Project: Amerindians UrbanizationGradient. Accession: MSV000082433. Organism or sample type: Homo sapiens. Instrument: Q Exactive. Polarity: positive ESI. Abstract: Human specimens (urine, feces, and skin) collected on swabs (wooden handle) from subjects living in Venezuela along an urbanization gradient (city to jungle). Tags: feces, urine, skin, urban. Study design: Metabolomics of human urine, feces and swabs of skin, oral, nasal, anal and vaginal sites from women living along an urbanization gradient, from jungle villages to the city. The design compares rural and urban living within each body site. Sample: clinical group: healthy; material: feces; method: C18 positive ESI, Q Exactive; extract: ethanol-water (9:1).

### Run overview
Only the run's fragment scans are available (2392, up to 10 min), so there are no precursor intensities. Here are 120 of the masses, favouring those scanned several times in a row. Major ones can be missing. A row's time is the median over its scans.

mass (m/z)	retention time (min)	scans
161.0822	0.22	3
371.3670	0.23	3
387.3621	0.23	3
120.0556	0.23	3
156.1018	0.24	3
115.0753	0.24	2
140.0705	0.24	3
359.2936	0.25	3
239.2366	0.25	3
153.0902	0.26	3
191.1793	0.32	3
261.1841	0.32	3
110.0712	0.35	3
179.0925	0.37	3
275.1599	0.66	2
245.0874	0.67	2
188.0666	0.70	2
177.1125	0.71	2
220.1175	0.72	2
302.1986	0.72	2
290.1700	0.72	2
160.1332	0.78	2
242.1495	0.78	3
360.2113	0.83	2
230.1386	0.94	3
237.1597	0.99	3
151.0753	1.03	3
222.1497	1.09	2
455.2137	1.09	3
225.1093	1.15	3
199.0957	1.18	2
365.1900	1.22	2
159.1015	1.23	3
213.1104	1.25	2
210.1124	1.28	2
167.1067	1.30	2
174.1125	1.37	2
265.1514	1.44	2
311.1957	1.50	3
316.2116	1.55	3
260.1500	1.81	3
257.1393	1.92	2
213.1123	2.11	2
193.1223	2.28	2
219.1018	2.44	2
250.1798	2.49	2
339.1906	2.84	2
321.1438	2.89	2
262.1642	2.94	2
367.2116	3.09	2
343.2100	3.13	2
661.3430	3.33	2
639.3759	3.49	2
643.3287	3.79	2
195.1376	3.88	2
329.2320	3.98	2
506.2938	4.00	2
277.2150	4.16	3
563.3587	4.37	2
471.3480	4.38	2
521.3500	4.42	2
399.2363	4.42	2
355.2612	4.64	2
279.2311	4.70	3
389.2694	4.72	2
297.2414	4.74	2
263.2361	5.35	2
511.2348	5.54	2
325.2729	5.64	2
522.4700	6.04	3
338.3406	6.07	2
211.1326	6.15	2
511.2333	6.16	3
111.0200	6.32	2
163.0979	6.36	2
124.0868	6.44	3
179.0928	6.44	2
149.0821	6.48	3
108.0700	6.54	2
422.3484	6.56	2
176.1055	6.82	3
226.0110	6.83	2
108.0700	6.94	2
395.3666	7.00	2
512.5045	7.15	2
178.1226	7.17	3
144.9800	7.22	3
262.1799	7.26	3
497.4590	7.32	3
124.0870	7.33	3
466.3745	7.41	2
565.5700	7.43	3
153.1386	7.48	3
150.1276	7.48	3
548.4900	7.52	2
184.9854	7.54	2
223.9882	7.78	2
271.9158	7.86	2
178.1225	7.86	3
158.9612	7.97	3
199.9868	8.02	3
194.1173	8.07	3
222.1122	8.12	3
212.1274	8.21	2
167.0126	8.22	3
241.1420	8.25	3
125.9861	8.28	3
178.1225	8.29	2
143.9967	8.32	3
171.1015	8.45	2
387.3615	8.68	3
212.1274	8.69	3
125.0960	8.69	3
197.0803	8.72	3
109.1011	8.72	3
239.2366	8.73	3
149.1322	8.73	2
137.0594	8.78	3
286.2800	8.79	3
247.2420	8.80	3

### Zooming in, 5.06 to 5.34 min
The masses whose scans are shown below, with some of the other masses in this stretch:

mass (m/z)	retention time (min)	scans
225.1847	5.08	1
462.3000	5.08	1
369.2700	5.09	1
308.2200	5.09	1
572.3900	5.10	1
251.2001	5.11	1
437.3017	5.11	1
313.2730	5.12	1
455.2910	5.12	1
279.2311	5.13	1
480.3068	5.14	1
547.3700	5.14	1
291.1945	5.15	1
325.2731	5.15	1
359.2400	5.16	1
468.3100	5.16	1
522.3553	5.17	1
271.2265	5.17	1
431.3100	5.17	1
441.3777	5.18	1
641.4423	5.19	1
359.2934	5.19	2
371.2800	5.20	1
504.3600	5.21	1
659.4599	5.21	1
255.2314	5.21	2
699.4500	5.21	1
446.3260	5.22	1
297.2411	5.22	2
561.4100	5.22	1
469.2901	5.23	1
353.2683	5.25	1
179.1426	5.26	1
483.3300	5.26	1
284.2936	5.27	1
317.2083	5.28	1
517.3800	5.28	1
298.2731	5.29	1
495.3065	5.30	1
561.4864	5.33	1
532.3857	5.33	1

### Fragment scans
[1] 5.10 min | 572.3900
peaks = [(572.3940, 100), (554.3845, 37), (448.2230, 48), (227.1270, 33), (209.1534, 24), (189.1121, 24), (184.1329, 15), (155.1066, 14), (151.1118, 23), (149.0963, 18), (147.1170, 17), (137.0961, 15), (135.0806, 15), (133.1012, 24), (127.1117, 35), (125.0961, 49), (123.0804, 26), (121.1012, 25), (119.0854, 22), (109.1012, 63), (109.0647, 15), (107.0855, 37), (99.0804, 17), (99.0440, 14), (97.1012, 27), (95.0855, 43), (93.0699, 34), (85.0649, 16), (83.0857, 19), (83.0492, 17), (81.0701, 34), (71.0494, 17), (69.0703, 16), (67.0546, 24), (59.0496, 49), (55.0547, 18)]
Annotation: Ranked ion formulas (unconfirmed): C34H54NO6+, score 0.12; C29H54N3O8+, score 0.08. By mass alone: 147.1170 C11H15+, 133.1012 C10H13+, 119.0854 C9H11+, 109.1012 C8H13+, 107.0855 C8H11+, 97.1012 C7H13+, 95.0855 C7H11+, 93.0699 C7H9+, 83.0857 C6H11+, 81.0701 C6H9+, 69.0703 C5H9+, 67.0546 C5H7+, 59.0496 C3H7O+, 55.0547 C4H7+.

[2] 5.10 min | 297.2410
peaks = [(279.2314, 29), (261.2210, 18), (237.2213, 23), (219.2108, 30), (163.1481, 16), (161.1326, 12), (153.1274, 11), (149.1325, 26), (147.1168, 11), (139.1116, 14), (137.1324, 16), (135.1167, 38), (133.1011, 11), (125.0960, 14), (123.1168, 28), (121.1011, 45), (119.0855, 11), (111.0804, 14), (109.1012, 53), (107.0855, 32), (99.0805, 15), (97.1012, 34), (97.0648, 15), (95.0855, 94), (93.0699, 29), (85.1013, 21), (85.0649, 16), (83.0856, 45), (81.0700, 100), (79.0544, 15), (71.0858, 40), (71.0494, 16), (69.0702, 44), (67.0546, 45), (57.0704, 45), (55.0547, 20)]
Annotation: The ion is C18H33O3+. (p = 0.99).
Fragment ions: 55.0547: C4H7+; 57.0704: C4H9+; 67.0546: C5H7+; 69.0702: C5H9+; 71.0494: C4H7O+; 71.0858: C5H11+; 79.0544: C6H7+; 81.0700: C6H9+; 83.0856: C6H11+; 85.0649: C5H9O+; 85.1013: C6H13+; 93.0699: C7H9+; 95.0855: C7H11+; 97.0648: C6H9O+; 97.1012: C7H13+; 99.0805: C6H11O+; 107.0855: C8H11+; 109.1012: C8H13+; 111.0804: C7H11O+; 119.0855: C9H11+; 123.1168: C9H15+; 133.1011: C10H13+; 135.1167: C10H15+; 137.1324: C10H17+; 139.1116: C9H15O+; 147.1168: C11H15+; 149.1325: C11H17+; 153.1274: C10H17O+; 161.1326: C12H17+; 163.1481: C12H19+; 219.2108: C16H27+ (C2H6O3 lost); 237.2213: C16H29O+ (C2H4O2 lost); 261.2210: C18H29O+ (2 H2O lost); 279.2314: C18H31O2+ (H2O lost)

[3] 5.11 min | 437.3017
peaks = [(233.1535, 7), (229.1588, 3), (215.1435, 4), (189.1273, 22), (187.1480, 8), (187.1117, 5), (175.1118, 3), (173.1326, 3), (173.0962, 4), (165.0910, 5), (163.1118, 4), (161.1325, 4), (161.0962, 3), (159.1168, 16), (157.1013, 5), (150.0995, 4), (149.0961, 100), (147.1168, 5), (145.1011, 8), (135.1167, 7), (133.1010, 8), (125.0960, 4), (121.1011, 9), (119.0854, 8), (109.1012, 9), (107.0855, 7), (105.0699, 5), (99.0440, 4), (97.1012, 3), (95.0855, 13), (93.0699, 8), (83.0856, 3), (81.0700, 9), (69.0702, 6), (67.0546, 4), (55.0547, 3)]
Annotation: Ion C27H42NaO3+, likely [M+Na]+ of C27H42O3; structure open. (p = 0.75).
Fragment ions: 67.0546: C5H7+; 69.0702: C5H9+; 81.0700: C6H9+; 93.0699: C7H9+; 95.0855: C7H11+; 105.0699: C8H9+; 107.0855: C8H11+; 109.1012: C8H13+; 119.0854: C9H11+; 133.1010: C10H13+; 135.1167: C10H15+; 145.1011: C11H13+; 147.1168: C11H15+; 149.0961: C10H13O+; 157.1013: C12H13+; 159.1168: C12H15+; 165.0910: C10H13O2+; 187.1117: C13H15O+; 187.1480: C14H19+; 189.1273: C13H17O+; 233.1535: C15H21O2+

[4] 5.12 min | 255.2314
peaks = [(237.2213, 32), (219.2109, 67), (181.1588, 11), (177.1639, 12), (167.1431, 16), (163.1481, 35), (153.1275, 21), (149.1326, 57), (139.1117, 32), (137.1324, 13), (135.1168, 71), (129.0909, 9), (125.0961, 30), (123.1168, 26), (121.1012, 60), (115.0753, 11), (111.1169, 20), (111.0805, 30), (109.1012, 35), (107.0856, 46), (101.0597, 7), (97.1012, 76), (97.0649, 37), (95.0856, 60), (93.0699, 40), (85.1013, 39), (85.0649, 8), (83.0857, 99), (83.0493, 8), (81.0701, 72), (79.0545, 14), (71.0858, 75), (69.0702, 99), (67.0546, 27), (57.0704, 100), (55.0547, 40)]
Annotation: The ion is C16H31O2+. (p = 1.00). Likely class: Fatty Acyls.
Fragment ions: 55.0547: C4H7+; 57.0704: C4H9+; 67.0546: C5H7+; 69.0702: C5H9+; 71.0858: C5H11+; 79.0545: C6H7+; 81.0701: C6H9+; 83.0493: C5H7O+; 83.0857: C6H11+; 85.0649: C5H9O+; 85.1013: C6H13+; 93.0699: C7H9+; 95.0856: C7H11+; 97.0649: C6H9O+; 97.1012: C7H13+; 101.0597: C5H9O2+; 107.0856: C8H11+; 109.1012: C8H13+; 111.0805: C7H11O+; 111.1169: C8H15+; 115.0753: C6H11O2+; 123.1168: C9H15+; 129.0909: C7H13O2+; 135.1168: C10H15+; 137.1324: C10H17+; 139.1117: C9H15O+; 153.1275: C10H17O+; 167.1431: C11H19O+ (C5H12O lost); 177.1639: C13H21+; 181.1588: C12H21O+ (C4H10O lost); 219.2109: C16H27+ (2 H2O lost); 237.2213: C16H29O+ (H2O lost)

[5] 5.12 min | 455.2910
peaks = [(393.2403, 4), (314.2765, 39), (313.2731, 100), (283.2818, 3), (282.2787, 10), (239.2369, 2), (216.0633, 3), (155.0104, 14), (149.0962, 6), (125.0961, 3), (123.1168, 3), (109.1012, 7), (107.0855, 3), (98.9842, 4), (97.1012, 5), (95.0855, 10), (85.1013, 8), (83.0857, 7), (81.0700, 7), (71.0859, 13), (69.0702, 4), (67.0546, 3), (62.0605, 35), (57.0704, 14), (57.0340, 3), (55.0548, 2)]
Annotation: By mass alone: 109.1012 C8H13+, 95.0855 C7H11+, 85.1013 C6H13+, 83.0857 C6H11+, 81.0700 C6H9+, 71.0859 C5H11+, 62.0605 C2H8NO+, 57.0704 C4H9+.

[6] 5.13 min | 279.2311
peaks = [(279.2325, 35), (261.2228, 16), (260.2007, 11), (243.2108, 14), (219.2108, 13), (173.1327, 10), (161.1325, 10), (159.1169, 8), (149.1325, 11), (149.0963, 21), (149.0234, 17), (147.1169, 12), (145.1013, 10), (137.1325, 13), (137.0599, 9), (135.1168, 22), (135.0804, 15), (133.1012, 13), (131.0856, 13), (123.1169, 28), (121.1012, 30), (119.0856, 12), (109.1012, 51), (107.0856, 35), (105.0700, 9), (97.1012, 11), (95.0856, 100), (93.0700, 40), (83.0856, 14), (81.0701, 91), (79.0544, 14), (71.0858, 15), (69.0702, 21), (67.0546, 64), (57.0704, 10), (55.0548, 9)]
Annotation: The ion is C18H31O2+. (p = 1.00).
Fragment ions: 55.0548: C4H7+; 57.0704: C4H9+; 67.0546: C5H7+; 69.0702: C5H9+; 71.0858: C5H11+; 79.0544: C6H7+; 81.0701: C6H9+; 83.0856: C6H11+; 93.0700: C7H9+; 95.0856: C7H11+; 97.1012: C7H13+; 105.0700: C8H9+; 107.0856: C8H11+; 109.1012: C8H13+; 119.0856: C9H11+; 123.1169: C9H15+; 131.0856: C10H11+; 133.1012: C10H13+; 135.0804: C9H11O+; 135.1168: C10H15+; 137.0599: C8H9O2+; 137.1325: C10H17+; 145.1013: C11H13+; 147.1169: C11H15+; 149.0963: C10H13O+; 149.1325: C11H17+; 161.1325: C12H17+; 219.2108: C16H27+ (C2H4O2 lost); 243.2108: C18H27+ (2 H2O lost); 261.2228: C18H29O+ (H2O lost); 279.2325: precursor

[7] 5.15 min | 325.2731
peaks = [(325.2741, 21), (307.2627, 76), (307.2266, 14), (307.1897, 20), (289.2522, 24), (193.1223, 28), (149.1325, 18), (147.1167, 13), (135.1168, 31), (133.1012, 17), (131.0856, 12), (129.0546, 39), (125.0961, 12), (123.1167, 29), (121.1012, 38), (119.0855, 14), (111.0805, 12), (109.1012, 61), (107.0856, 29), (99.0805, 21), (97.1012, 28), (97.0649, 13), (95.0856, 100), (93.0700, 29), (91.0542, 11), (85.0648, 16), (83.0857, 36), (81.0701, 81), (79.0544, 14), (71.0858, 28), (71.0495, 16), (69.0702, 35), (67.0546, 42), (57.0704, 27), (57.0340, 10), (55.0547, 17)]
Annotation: Level 3: related to FA 18:1, with +C2H2O (+42.0106 Da). So [M+H]+ of C20H36O3. Treat the relationship as a lead only.
Fragment ions: 55.0547: C4H7+; 57.0340: C3H5O+; 57.0704: C4H9+; 67.0546: C5H7+; 69.0702: C5H9+; 71.0495: C4H7O+; 71.0858: C5H11+; 79.0544: C6H7+; 81.0701: C6H9+; 83.0857: C6H11+; 85.0648: C5H9O+; 91.0542: C7H7+; 93.0700: C7H9+; 95.0856: C7H11+; 97.0649: C6H9O+; 97.1012: C7H13+; 99.0805: C6H11O+; 107.0856: C8H11+; 109.1012: C8H13+; 111.0805: C7H11O+; 119.0855: C9H11+; 123.1167: C9H15+; 133.1012: C10H13+; 135.1168: C10H15+; 149.1325: C11H17+; 289.2522: C20H33O+ (2 H2O lost); 307.2627: C20H35O2+ (H2O lost); 325.2741: precursor

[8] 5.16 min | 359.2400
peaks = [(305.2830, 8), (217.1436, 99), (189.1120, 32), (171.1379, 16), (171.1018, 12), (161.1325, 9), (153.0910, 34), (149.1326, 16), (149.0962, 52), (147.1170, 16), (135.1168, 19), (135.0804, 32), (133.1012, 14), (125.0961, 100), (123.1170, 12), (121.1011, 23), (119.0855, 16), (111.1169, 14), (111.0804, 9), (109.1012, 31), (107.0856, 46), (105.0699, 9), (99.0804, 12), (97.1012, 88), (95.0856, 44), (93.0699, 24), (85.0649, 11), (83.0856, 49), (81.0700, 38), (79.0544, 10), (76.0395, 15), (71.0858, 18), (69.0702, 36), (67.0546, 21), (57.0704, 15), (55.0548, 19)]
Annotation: Ion C19H35O6+, likely [M+H]+ of C19H34O6; structure open. (p = 0.91). Likely class: Fatty Acyls.
Fragment ions: 55.0548: C4H7+; 57.0704: C4H9+; 67.0546: C5H7+; 69.0702: C5H9+; 71.0858: C5H11+; 79.0544: C6H7+; 81.0700: C6H9+; 83.0856: C6H11+; 85.0649: C5H9O+; 93.0699: C7H9+; 95.0856: C7H11+; 97.1012: C7H13+; 99.0804: C6H11O+; 105.0699: C8H9+; 107.0856: C8H11+; 109.1012: C8H13+; 111.0804: C7H11O+; 111.1169: C8H15+; 119.0855: C9H11+; 123.1170: C9H15+; 133.1012: C10H13+; 135.0804: C9H11O+; 135.1168: C10H15+; 147.1170: C11H15+; 149.0962: C10H13O+; 149.1326: C11H17+; 153.0910: C9H13O2+; 161.1325: C12H17+; 171.1018: C9H15O3+; 171.1379: C10H19O2+; 189.1120: C9H17O4+; 217.1436: C11H21O4+
Ranked candidates for C19H34O6 [M+H]+: CCOC(=O)CCCCCCCC(=O)OCCCCCCCC(=O)O (in silico), p=0.15; CCOC(=O)CCCCCCCOC(=O)CCCCCCCC(=O)O (in silico), p=0.04; something else, p=0.81

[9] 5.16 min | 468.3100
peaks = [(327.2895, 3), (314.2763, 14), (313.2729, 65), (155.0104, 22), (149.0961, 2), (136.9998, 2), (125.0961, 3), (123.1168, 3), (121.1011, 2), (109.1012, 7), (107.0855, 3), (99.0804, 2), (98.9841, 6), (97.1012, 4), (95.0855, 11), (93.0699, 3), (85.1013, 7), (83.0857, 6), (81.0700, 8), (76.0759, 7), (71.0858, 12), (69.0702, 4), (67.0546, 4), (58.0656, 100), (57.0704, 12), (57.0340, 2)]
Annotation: Tentative composition C22H47NO7P+. (p = 0.86). Likely class: Glycerophospholipids. This scan alone may not settle the call.
Fragment ions: 57.0704: C4H9+; 58.0656: C3H8N+; 67.0546: C5H7+; 71.0858: C5H11+; 76.0759: C3H10NO+; 81.0700: C6H9+; 83.0857: C6H11+; 85.1013: C6H13+; 95.0855: C7H11+; 97.1012: C7H13+; 98.9841: H4O4P+; 109.1012: C8H13+; 155.0104: C3H8O5P+; 313.2729: C19H37O3+

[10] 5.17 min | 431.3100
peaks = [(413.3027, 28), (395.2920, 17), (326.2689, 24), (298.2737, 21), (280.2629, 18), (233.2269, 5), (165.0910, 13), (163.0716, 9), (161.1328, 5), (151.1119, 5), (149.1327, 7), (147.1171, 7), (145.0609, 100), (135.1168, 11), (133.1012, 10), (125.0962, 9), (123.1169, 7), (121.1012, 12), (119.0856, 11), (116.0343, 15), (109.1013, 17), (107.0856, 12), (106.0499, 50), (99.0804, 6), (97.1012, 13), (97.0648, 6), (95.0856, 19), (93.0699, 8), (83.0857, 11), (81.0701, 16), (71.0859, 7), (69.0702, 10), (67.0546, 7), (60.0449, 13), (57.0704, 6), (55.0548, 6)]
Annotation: Ion C22H43N2O6+, likely [M+H]+ of C22H42N2O6; structure open. (p = 0.95). Likely class: Carboxylic acids and derivatives.
Fragment ions: 55.0548: C4H7+; 57.0704: C4H9+; 60.0449: C2H6NO+; 67.0546: C5H7+; 69.0702: C5H9+; 71.0859: C5H11+; 81.0701: C6H9+; 83.0857: C6H11+; 93.0699: C7H9+; 95.0856: C7H11+; 97.0648: C6H9O+; 97.1012: C7H13+; 99.0804: C6H11O+; 106.0499: C3H8NO3+; 107.0856: C8H11+; 109.1013: C8H13+; 116.0343: C4H6NO3+; 119.0856: C9H11+; 123.1169: C9H15+; 133.1012: C10H13+; 135.1168: C10H15+; 145.0609: C5H9N2O3+; 147.1171: C11H15+; 149.1327: C11H17+; 151.1119: C10H15O+; 161.1328: C12H17+; 163.0716: C5H11N2O4+; 165.0910: C10H13O2+; 233.2269: C17H29+; 280.2629: C18H34NO+; 298.2737: C18H36NO2+; 326.2689: C19H36NO3+; 395.2920: C22H39N2O4+ (2 H2O lost); 413.3027: C22H41N2O5+ (H2O lost)

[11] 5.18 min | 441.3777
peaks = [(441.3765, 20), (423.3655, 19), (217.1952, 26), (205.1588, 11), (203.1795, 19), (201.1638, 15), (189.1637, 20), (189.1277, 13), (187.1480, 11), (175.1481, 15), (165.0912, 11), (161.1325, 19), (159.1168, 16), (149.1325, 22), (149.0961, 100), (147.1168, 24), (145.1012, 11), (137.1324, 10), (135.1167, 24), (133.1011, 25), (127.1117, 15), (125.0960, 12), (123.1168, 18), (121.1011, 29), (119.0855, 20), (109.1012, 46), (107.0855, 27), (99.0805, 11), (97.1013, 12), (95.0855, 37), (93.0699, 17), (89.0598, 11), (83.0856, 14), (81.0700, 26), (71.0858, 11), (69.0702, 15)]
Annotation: Best formula C24H48N4O3 as [M+H]+; not identified further.
Fragment ions: 69.0702: C5H9+; 71.0858: C5H11+; 81.0700: C6H9+; 83.0856: C6H11+; 93.0699: C7H9+; 95.0855: C7H11+; 97.1013: C7H13+; 99.0805: C6H11O+; 107.0855: C8H11+; 109.1012: C8H13+; 119.0855: C9H11+; 123.1168: C9H15+; 127.1117: C8H15O+; 133.1011: C10H13+; 135.1167: C10H15+; 137.1324: C10H17+; 145.1012: C11H13+; 147.1168: C11H15+; 149.0961: C10H13O+; 149.1325: C11H17+; 159.1168: C12H15+; 161.1325: C12H17+; 165.0912: C10H13O2+; 175.1481: C13H19+; 187.1480: C14H19+; 189.1277: C13H17O+; 189.1637: C14H21+; 201.1638: C15H21+; 203.1795: C15H23+; 205.1588: C14H21O+; 217.1952: C16H25+; 441.3765: precursor

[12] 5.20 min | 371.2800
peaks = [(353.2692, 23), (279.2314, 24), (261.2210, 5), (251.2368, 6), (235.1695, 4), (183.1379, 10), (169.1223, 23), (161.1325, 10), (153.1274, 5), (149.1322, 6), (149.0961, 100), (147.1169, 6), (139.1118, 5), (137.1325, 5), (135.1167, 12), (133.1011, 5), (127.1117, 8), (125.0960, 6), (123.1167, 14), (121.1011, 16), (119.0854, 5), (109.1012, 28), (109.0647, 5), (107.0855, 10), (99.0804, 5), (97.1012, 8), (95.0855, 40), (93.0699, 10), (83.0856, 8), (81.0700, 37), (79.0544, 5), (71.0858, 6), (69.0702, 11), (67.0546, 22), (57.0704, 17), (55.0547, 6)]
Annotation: A weak lead: MG 18:2;O, C21H38O5, [M+H]+. This scan alone may not settle the call. (p = 0.51).
Fragment ions: 55.0547: C4H7+; 57.0704: C4H9+; 67.0546: C5H7+; 69.0702: C5H9+; 71.0858: C5H11+; 79.0544: C6H7+; 81.0700: C6H9+; 83.0856: C6H11+; 93.0699: C7H9+; 95.0855: C7H11+; 97.1012: C7H13+; 99.0804: C6H11O+; 107.0855: C8H11+; 109.0647: C7H9O+; 109.1012: C8H13+; 119.0854: C9H11+; 123.1167: C9H15+; 127.1117: C8H15O+; 133.1011: C10H13+; 135.1167: C10H15+; 137.1325: C10H17+; 139.1118: C9H15O+; 147.1169: C11H15+; 149.0961: C10H13O+; 149.1322: C11H17+; 153.1274: C10H17O+; 161.1325: C12H17+; 169.1223: C10H17O2+; 183.1379: C11H19O2+; 251.2368: C17H31O+; 261.2210: C18H29O+; 279.2314: C18H31O2+ (C3H8O3 lost); 353.2692: C21H37O4+ (H2O lost)

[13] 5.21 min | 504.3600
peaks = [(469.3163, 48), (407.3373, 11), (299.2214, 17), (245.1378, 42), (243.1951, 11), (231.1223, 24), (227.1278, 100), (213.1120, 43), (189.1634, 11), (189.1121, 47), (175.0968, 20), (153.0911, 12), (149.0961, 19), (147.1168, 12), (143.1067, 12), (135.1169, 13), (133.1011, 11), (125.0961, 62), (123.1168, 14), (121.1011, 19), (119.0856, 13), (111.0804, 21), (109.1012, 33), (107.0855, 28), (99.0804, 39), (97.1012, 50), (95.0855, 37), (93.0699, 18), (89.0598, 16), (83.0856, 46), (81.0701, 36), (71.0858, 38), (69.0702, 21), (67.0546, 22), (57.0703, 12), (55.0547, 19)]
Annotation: By mass alone: 147.1168 C11H15+, 135.1169 C10H15+, 133.1011 C10H13+, 123.1168 C9H15+, 119.0856 C9H11+, 109.1012 C8H13+, 107.0855 C8H11+, 97.1012 C7H13+, 95.0855 C7H11+, 93.0699 C7H9+, 89.0598 C4H9O2+, 83.0856 C6H11+, 81.0701 C6H9+, 71.0858 C5H11+, 69.0702 C5H9+, 67.0546 C5H7+, 57.0703 C4H9+, 55.0547 C4H7+. Often a marker: 89.0598 (polyethylene glycol unit); isomers are possible.

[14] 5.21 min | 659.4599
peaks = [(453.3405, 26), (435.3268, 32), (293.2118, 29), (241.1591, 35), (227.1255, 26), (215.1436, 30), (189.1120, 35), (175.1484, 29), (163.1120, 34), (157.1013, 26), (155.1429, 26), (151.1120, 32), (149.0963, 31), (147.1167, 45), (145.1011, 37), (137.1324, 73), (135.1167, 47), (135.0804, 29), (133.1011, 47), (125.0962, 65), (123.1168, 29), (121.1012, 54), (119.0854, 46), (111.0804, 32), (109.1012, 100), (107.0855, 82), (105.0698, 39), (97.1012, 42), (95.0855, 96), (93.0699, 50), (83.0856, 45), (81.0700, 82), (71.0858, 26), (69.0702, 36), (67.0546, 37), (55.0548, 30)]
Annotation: By mass alone: 157.1013 C12H13+, 147.1167 C11H15+, 145.1011 C11H13+, 137.1324 C10H17+, 135.1167 C10H15+, 133.1011 C10H13+, 123.1168 C9H15+, 119.0854 C9H11+, 109.1012 C8H13+, 107.0855 C8H11+, 105.0698 C8H9+, 97.1012 C7H13+, 95.0855 C7H11+, 93.0699 C7H9+, 83.0856 C6H11+, 81.0700 C6H9+, 71.0858 C5H11+, 69.0702 C5H9+, 67.0546 C5H7+, 55.0548 C4H7+.

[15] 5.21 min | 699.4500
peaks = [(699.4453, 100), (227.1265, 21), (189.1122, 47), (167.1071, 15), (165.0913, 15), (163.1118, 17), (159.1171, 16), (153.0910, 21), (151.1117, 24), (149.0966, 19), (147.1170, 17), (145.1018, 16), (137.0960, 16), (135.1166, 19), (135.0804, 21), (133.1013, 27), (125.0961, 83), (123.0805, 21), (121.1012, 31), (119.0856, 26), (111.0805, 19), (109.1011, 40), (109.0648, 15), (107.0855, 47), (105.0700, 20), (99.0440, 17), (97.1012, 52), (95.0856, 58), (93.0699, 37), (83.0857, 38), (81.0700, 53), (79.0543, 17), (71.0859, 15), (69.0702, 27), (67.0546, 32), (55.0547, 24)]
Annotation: By mass alone: 159.1171 C12H15+, 147.1170 C11H15+, 145.1018 C11H13+, 135.1166 C10H15+, 133.1013 C10H13+, 119.0856 C9H11+, 109.1011 C8H13+, 107.0855 C8H11+, 105.0700 C8H9+, 97.1012 C7H13+, 95.0856 C7H11+, 93.0699 C7H9+, 83.0857 C6H11+, 81.0700 C6H9+, 79.0543 C6H7+, 71.0859 C5H11+, 69.0702 C5H9+, 67.0546 C5H7+, 55.0547 C4H7+.

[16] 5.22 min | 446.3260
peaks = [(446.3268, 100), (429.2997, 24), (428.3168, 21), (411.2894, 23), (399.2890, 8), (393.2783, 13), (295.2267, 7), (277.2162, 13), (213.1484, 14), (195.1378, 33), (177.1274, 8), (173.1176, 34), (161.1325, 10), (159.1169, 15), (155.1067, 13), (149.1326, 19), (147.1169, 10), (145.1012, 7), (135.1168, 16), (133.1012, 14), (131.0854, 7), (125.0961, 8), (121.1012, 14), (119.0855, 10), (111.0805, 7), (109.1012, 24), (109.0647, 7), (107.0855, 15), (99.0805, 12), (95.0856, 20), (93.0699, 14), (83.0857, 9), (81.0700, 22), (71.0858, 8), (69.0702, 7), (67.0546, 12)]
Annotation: The ion is C27H44NO4+. This scan alone may not settle the call. (p = 0.98).
Fragment ions: 67.0546: C5H7+; 69.0702: C5H9+; 71.0858: C5H11+; 81.0700: C6H9+; 83.0857: C6H11+; 93.0699: C7H9+; 95.0856: C7H11+; 99.0805: C6H11O+; 107.0855: C8H11+; 109.0647: C7H9O+; 109.1012: C8H13+; 111.0805: C7H11O+; 119.0855: C9H11+; 131.0854: C10H11+; 133.1012: C10H13+; 135.1168: C10H15+; 145.1012: C11H13+; 147.1169: C11H15+; 149.1326: C11H17+; 155.1067: C9H15O2+; 159.1169: C12H15+; 161.1325: C12H17+; 173.1176: C9H17O3+; 177.1274: C12H17O+; 195.1378: C12H19O2+; 213.1484: C12H21O3+; 277.2162: C18H29O2+; 295.2267: C18H31O3+; 393.2783: C27H37O2+ (2 H2O + NH3 lost); 399.2890: C26H39O3+ (CH5NO lost); 411.2894: C27H39O3+ (H2O + NH3 lost); 428.3168: C27H42NO3+ (H2O lost); 429.2997: C27H41O4+ (NH3 lost); 446.3268: precursor

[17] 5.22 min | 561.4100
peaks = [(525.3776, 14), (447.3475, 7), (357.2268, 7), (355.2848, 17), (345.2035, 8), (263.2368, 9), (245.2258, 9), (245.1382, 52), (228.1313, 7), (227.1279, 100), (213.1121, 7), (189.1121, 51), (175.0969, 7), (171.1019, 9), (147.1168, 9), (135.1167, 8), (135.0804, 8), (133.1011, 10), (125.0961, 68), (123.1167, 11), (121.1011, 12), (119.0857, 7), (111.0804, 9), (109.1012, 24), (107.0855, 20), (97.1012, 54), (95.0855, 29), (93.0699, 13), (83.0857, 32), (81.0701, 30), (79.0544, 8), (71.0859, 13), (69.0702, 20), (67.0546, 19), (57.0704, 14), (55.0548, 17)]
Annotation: Ranked ion formulas (unconfirmed): C29H57N2O8+, score 0.14; C34H57O6+, score 0.08. By mass alone: 147.1168 C11H15+, 135.1167 C10H15+, 133.1011 C10H13+, 123.1167 C9H15+, 119.0857 C9H11+, 109.1012 C8H13+, 107.0855 C8H11+, 97.1012 C7H13+, 95.0855 C7H11+, 93.0699 C7H9+, 83.0857 C6H11+, 81.0701 C6H9+, 79.0544 C6H7+, 71.0859 C5H11+, 69.0702 C5H9+, 67.0546 C5H7+, 57.0704 C4H9+, 55.0548 C4H7+.

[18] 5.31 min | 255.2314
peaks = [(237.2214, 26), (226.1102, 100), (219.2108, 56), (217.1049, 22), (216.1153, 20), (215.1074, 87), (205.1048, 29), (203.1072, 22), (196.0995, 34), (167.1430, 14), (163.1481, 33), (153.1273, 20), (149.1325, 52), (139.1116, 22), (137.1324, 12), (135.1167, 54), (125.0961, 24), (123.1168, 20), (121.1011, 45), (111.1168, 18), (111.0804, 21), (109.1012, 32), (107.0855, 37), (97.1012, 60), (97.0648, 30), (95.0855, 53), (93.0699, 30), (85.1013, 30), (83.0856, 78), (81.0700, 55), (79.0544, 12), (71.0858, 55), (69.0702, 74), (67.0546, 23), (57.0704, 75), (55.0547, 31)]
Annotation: The ion is C16H31O2+. (p = 1.00).
Fragment ions: 55.0547: C4H7+; 57.0704: C4H9+; 67.0546: C5H7+; 69.0702: C5H9+; 71.0858: C5H11+; 79.0544: C6H7+; 81.0700: C6H9+; 83.0856: C6H11+; 85.1013: C6H13+; 93.0699: C7H9+; 95.0855: C7H11+; 97.0648: C6H9O+; 97.1012: C7H13+; 107.0855: C8H11+; 109.1012: C8H13+; 111.0804: C7H11O+; 111.1168: C8H15+; 123.1168: C9H15+; 135.1167: C10H15+; 137.1324: C10H17+; 139.1116: C9H15O+; 153.1273: C10H17O+; 167.1430: C11H19O+ (C5H12O lost); 219.2108: C16H27+ (2 H2O lost); 237.2214: C16H29O+ (H2O lost)

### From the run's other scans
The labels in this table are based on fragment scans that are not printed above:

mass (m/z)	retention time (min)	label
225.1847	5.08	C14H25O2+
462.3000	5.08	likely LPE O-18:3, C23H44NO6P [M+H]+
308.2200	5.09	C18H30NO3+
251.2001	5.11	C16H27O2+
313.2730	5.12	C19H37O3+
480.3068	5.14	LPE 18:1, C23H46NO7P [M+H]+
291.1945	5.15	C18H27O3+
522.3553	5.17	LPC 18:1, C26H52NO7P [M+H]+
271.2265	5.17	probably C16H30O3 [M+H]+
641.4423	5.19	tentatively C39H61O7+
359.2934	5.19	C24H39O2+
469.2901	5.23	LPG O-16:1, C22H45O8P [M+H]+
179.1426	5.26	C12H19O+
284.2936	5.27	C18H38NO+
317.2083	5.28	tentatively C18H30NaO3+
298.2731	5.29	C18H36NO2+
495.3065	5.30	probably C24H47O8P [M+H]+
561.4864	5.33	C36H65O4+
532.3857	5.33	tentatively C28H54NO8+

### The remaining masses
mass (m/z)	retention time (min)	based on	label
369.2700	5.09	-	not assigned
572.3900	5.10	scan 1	not assigned
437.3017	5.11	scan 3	probably C27H42O3 [M+Na]+
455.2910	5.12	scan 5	not assigned
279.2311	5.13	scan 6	C18H31O2+
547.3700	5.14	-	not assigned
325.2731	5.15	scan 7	probably C20H36O3 [M+H]+
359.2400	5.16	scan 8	probably C19H34O6 [M+H]+
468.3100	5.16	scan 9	tentatively C22H47NO7P+
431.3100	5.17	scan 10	probably C22H42N2O6 [M+H]+
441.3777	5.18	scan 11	probably C24H48N4O3 [M+H]+
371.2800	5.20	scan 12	tentatively MG 18:2;O, C21H38O5 [M+H]+
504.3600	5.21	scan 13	not assigned
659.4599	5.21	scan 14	not assigned
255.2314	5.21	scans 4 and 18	C16H31O2+
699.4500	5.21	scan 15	not assigned
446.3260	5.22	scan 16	probably C27H44NO4+
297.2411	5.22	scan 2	C18H33O3+
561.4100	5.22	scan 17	not assigned
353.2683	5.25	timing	probably [M+H-H2O]+ of the molecule that gives 371.2800 (tentatively MG 18:2;O)
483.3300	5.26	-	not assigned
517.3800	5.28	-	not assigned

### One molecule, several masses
- At 5.20 min, 2 masses probably come from one molecule, tentatively MG 18:2;O (C21H38O5): 371.2800 [M+H]+ and 353.2683 [M+H-H2O]+.